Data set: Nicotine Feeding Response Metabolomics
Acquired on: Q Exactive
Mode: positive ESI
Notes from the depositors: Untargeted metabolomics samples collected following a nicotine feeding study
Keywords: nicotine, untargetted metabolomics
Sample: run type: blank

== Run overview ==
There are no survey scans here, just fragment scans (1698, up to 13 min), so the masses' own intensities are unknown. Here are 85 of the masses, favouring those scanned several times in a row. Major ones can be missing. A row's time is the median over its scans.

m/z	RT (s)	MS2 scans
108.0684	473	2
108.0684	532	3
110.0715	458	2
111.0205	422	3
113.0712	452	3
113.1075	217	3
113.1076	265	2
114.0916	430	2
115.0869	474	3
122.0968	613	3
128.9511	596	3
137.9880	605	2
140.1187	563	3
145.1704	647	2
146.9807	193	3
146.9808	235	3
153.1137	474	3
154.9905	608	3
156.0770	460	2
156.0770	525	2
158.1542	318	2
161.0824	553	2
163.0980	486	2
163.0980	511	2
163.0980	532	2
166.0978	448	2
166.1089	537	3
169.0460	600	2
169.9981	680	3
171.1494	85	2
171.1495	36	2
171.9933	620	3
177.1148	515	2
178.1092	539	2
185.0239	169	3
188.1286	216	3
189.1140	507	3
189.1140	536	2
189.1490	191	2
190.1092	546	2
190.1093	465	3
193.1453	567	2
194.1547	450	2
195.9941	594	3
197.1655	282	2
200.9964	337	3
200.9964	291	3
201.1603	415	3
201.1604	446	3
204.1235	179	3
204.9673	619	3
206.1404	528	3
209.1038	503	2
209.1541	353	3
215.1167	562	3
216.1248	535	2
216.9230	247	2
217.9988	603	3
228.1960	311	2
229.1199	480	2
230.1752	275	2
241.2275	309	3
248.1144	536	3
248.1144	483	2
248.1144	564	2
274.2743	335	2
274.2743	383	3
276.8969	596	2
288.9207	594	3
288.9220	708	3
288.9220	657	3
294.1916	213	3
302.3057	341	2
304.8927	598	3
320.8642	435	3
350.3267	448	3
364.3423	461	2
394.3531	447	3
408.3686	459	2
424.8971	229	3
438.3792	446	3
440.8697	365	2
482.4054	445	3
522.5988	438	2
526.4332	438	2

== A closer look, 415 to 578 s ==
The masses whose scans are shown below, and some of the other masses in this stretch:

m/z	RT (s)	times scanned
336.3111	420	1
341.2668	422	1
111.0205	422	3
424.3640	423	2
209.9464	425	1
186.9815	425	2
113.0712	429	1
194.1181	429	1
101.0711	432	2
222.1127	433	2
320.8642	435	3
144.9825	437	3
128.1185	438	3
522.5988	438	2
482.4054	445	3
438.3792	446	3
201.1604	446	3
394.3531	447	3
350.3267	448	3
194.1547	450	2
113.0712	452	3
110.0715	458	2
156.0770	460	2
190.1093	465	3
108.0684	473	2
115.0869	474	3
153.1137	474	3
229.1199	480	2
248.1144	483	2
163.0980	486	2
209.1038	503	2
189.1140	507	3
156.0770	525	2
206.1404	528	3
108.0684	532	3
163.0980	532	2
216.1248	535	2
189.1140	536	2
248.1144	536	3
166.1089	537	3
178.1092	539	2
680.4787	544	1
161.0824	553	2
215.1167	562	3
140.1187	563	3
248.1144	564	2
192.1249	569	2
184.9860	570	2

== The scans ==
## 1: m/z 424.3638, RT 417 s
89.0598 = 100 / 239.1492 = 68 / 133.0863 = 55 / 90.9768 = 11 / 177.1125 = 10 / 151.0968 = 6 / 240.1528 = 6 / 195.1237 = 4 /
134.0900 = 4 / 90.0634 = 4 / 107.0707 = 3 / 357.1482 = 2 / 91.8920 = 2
Peaks explained: 239.1492 C10H23O6+, 195.1237 C8H19O5+, 151.0968 C6H15O4+. [M+NH4]+ of C22H46O6; probably Laureth-5, CCCCCCCCCCCCOCCOCCOCCOCCOCCO or a near isomer.
Candidates for C22H46O6 [M+NH4]+, with the chance of each:
- Laureth-5, CCCCCCCCCCCCOCCOCCOCCOCCOCCO (0.49)
- CCCCCCCCCCC(C)OCCOCCOCCOCCOCCO (0.17)
- CCCCCCCCCC(CC)OCCOCCOCCOCCOCCO (0.09)
- CCCCCCCC(CCCC)OCCOCCOCCOCCOCCO (0.04)
- something else (0.21)

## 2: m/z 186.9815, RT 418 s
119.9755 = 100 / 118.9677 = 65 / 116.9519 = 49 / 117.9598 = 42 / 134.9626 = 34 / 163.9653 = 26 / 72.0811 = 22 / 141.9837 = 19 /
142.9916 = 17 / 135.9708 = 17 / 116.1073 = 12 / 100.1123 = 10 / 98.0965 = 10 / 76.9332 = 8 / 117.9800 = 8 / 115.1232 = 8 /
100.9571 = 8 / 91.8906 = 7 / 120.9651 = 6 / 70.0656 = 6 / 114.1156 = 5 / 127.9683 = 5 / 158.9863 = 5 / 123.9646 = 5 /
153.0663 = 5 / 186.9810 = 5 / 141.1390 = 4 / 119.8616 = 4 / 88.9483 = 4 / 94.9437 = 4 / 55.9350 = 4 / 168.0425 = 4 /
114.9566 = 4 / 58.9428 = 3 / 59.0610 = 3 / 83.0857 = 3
Reads as inorganic or metal-containing ion.

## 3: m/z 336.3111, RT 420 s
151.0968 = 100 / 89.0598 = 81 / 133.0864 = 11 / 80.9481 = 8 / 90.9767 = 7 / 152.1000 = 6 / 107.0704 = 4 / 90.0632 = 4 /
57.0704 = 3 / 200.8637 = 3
[M+NH4]+ of C18H38O4; probably Triethylene Glycol Monododecyl Ether, CCCCCCCCCCCCOCCOCCOCCO or a near isomer. Class: Organooxygen compounds.

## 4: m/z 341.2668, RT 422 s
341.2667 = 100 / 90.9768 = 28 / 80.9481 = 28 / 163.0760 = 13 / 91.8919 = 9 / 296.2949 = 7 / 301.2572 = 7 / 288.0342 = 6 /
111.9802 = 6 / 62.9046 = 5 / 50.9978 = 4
Elutes with scan 3, and together they fit one molecule, C18H38O4, as [M+NH4]+ there and [M+Na]+ here. So this ion is probably C18H38NaO4+.

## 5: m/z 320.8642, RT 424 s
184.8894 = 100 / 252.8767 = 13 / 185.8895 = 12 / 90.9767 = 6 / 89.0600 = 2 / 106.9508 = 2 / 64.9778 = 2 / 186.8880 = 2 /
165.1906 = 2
Reads as inorganic or metal-containing ion.

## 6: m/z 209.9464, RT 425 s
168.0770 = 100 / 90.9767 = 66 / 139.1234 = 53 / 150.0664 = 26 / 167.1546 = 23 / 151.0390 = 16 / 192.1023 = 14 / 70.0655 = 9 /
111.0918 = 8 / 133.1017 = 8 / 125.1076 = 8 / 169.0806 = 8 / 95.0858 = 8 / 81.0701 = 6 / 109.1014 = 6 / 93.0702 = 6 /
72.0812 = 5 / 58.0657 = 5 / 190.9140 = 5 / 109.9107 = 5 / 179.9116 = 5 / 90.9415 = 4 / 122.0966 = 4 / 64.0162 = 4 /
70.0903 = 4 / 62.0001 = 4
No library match. Formula: undetermined.

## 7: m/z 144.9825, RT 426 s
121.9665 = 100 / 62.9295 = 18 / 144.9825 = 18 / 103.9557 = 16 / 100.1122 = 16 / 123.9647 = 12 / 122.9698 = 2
Reads as inorganic or metal-containing ion.

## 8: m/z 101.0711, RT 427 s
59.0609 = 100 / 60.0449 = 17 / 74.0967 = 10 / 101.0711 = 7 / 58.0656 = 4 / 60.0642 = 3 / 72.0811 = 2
Fragments: 60.0449 C2H6NO+, 59.0609 C2H7N2+. C4H9N2O+; most likely C4H8N2O as [M+H]+. No structure assigned.
Candidates for C4H8N2O [M+H]+, with the chance of each:
- N-(1-aminoethylidene)acetamide, CC(=O)N=C(C)N (0.20)
- N-(methyliminomethyl)acetamide, CN=CNC(C)=O (0.05)
- something else (0.75)

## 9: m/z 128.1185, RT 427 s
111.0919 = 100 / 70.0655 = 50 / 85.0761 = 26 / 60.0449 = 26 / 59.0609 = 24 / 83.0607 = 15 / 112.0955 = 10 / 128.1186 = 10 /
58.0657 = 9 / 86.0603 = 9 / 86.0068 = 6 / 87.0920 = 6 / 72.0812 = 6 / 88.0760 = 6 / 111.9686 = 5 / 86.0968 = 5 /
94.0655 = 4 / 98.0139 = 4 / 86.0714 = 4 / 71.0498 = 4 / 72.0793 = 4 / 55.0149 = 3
Ion formula C6H14N3+; adduct and structure open.
Candidates for C6H13N3 [M+H]+, with the chance of each:
- 2-(2-methyl-4,5-dihydroimidazol-1-yl)ethanamine, CC1=NCCN1CCN (0.10)
- something else (0.90)

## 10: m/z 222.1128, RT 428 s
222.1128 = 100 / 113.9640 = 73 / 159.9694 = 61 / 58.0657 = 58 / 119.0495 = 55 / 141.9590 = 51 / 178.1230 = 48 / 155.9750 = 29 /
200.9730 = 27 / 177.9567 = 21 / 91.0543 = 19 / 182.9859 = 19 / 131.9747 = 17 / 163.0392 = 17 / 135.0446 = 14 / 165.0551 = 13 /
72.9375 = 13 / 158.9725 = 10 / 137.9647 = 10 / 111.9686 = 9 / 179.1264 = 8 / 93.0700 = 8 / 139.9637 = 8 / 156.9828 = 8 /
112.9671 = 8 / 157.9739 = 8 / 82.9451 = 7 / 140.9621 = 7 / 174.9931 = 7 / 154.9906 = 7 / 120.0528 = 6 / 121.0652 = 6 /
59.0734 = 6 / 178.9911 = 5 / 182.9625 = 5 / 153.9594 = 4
Tentative composition C12H16NO3+.

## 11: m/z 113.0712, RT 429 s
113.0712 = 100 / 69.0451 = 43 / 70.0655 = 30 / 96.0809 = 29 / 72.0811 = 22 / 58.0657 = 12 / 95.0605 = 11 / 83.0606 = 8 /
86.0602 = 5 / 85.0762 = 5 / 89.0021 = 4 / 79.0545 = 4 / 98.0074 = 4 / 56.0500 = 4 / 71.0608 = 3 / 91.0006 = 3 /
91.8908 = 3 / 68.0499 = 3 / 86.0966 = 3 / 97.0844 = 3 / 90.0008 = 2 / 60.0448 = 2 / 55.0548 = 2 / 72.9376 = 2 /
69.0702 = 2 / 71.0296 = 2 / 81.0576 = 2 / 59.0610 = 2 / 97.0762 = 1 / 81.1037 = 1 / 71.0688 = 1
Assigned ions: 95.0605 C5H7N2+, 86.0602 C4H8NO+, 83.0606 C4H7N2+, 70.0655 C4H8N+, 69.0451 C3H5N2+, 58.0657 C3H8N+. C5H9N2O+; most likely C5H8N2O as [M+H]+. No structure assigned.
Candidates for C5H8N2O [M+H]+, with the chance of each:
- morpholine-4-carbonitrile, N#CN1CCOCC1 (0.46)
- OCCn1ccnc1 (0.08)
- 2,3,7,7a-tetrahydroimidazo[5,1-b][1,3]oxazole, C1=NCC2OCCN12 (0.03)
- something else (0.43)

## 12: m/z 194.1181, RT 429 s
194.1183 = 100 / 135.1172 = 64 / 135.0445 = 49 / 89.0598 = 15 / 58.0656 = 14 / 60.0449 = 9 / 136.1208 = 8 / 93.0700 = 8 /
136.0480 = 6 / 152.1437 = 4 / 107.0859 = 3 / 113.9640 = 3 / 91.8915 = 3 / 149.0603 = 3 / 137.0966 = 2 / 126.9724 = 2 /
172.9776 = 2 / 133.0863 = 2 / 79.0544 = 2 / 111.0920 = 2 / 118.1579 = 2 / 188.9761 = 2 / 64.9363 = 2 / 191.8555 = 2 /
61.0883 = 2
Assigned ions: 135.1172 C10H15+, 135.0445 C8H7O2+, 107.0859 C8H11+, 93.0700 C7H9+, 60.0449 C2H6NO+, 58.0656 C3H8N+. Tentative composition C11H16NO2+.

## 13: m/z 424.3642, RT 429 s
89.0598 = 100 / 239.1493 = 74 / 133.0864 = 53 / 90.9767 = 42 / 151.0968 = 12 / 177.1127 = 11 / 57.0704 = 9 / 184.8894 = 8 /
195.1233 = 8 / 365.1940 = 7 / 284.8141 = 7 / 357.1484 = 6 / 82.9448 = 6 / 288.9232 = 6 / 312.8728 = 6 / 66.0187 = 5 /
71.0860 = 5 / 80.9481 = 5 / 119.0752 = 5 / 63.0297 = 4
Fragments: 239.1493 C10H23O6+, 195.1233 C8H19O5+, 151.0968 C6H15O4+, 57.0704 C4H9+. [M+NH4]+ of C22H46O6; probably Laureth-5, CCCCCCCCCCCCOCCOCCOCCOCCOCCO or a near isomer. Class: Organooxygen compounds.
Candidates for C22H46O6 [M+NH4]+, with the chance of each:
- Laureth-5, CCCCCCCCCCCCOCCOCCOCCOCCOCCO (0.47)
- CCCCCCCCCCC(C)OCCOCCOCCOCCOCCO (0.17)
- CCCCCCCCCC(CC)OCCOCCOCCOCCOCCO (0.09)
- CCCCCCCC(CCCC)OCCOCCOCCOCCOCCO (0.04)
- something else (0.23)

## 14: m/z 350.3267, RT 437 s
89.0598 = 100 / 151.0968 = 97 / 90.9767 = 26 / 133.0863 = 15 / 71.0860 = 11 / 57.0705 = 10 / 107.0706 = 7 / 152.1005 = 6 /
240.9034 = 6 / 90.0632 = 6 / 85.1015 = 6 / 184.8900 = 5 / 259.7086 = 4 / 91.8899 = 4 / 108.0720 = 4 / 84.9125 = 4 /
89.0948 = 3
Fragment formulas: 151.0968 C6H15O4+, 107.0706 C4H11O3+, 71.0860 C5H11+, 57.0705 C4H9+. C19H44NO4+; most likely C19H40O4 as [M+NH4]+. No structure assigned.
Candidates for C19H40O4 [M+NH4]+, with the chance of each:
- 2-[2-(2-tridecoxyethoxy)ethoxy]ethanol, CCCCCCCCCCCCCOCCOCCOCCO (0.50)
- 2-[2-(2-tridecan-2-yloxyethoxy)ethoxy]ethanol, CCCCCCCCCCCC(C)OCCOCCOCCO (0.09)
- something else (0.41)

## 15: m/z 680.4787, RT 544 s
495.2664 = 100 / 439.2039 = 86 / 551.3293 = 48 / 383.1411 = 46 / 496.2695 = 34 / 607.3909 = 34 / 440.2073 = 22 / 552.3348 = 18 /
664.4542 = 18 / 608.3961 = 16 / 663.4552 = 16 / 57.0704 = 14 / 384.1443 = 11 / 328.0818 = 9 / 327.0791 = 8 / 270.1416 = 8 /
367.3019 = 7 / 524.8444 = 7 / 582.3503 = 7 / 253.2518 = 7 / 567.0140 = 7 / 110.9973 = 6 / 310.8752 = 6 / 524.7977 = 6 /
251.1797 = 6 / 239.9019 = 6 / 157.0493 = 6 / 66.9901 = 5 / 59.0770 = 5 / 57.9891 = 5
Fragment formulas: 551.3293 C34H48O4P+, 495.2664 C30H40O4P+, 439.2039 C26H32O4P+. Likely Tris(2,4-di-tert-butylphenyl)phosphate, CC(C)(C)c1ccc(OP(=O)(Oc2ccc(C(C)(C)C)cc2C(C)(C)C)Oc2ccc(C(C)(C)C)cc2C(C)(C)C)c(C(C)(C)C)c1 (C42H63O4P, [M+NH4]+).
Candidates for C42H63O4P [M+NH4]+, with the chance of each:
- Tris(2,4-di-tert-butylphenyl)phosphate, CC(C)(C)c1ccc(OP(=O)(Oc2ccc(C(C)(C)C)cc2C(C)(C)C)Oc2ccc(C(C)(C)C)cc2C(C)(C)C)c(C(C)(C)C)c1 (0.84)
- something else (0.16)

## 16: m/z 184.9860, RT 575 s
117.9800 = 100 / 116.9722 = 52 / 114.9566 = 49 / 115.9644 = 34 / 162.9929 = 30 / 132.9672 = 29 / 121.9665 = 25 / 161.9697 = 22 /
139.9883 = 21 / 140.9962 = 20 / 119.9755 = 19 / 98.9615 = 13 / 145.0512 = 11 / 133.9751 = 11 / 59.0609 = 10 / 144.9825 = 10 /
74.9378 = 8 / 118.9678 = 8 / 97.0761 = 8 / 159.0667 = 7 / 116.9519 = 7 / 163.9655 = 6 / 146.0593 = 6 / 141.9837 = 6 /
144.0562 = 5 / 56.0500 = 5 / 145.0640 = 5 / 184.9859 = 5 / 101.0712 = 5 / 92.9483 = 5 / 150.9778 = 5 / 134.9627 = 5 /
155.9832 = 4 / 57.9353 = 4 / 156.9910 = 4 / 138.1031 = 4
Reads as inorganic or metal-containing ion.

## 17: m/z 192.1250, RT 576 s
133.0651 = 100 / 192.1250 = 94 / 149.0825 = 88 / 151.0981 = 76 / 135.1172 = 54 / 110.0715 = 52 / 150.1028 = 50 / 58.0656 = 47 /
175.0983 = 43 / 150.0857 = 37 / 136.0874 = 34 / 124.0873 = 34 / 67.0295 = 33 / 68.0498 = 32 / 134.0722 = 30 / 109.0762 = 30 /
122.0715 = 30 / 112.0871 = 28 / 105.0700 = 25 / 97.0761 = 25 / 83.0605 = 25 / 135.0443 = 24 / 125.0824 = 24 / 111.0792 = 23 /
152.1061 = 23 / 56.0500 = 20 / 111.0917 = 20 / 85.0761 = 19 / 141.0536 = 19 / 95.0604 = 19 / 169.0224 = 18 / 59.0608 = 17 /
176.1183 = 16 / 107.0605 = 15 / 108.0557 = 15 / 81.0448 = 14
Assigned product ions: 151.0981 C7H11N4+, 149.0825 C7H9N4+. Tentative composition C9H14N5+.

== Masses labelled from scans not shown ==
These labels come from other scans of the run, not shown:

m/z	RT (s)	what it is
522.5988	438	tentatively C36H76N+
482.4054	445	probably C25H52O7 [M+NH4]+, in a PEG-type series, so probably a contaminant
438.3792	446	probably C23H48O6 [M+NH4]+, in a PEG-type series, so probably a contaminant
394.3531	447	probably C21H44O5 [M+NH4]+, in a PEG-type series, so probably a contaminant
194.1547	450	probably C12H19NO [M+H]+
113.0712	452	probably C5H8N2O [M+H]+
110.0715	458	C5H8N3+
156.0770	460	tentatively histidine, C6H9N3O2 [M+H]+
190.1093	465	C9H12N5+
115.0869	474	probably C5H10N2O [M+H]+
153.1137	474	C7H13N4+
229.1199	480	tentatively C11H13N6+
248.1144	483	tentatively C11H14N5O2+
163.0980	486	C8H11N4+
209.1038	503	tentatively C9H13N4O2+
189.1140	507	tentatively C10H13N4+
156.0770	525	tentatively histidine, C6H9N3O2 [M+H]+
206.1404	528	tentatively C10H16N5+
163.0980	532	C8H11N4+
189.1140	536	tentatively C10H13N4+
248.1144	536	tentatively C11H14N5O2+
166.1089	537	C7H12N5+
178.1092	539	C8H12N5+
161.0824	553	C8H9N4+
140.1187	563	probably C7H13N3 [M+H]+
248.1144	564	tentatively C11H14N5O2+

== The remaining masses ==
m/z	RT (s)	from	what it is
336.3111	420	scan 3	likely Triethylene Glycol Monododecyl Ether or an isomer, C18H38O4 [M+NH4]+, usually a lab contaminant
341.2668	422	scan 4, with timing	probably [M+Na]+ of the molecule that gives 336.3111 (likely Triethylene Glycol Monododecyl Ether or an isomer), usually a lab contaminant
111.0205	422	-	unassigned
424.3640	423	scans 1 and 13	likely Laureth-5 or an isomer, C22H46O6 [M+NH4]+, usually a lab contaminant
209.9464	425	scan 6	unassigned
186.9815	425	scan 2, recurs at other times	probably an inorganic or metal-containing ion (perhaps background, or a peak's tail)
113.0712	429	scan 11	probably C5H8N2O [M+H]+
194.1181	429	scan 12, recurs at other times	tentatively C11H16NO2+ (perhaps background, or a peak's tail)
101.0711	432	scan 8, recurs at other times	probably C4H8N2O [M+H]+ (perhaps background, or a peak's tail)
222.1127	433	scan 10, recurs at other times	tentatively C12H16NO3+ (perhaps background, or a peak's tail)
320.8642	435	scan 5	probably an inorganic or metal-containing ion
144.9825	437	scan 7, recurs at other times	probably an inorganic or metal-containing ion (perhaps background, or a peak's tail)
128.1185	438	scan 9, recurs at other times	C6H14N3+ (perhaps background, or a peak's tail)
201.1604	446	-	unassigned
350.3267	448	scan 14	probably C19H40O4 [M+NH4]+, in a PEG-type series, so probably a contaminant
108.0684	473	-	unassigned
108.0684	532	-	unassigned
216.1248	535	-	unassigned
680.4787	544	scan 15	likely Tris(2,4-di-tert-butylphenyl)phosphate, C42H63O4P [M+NH4]+, usually a lab contaminant
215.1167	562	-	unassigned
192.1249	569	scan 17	tentatively C9H14N5+
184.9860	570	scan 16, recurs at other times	probably an inorganic or metal-containing ion (perhaps background, or a peak's tail)

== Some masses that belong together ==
- At 420 s, 2 masses probably come from one molecule, likely Triethylene Glycol Monododecyl Ether or an isomer (C18H38O4), usually a lab contaminant: 336.3111 [M+NH4]+ and 341.2668 [M+Na]+.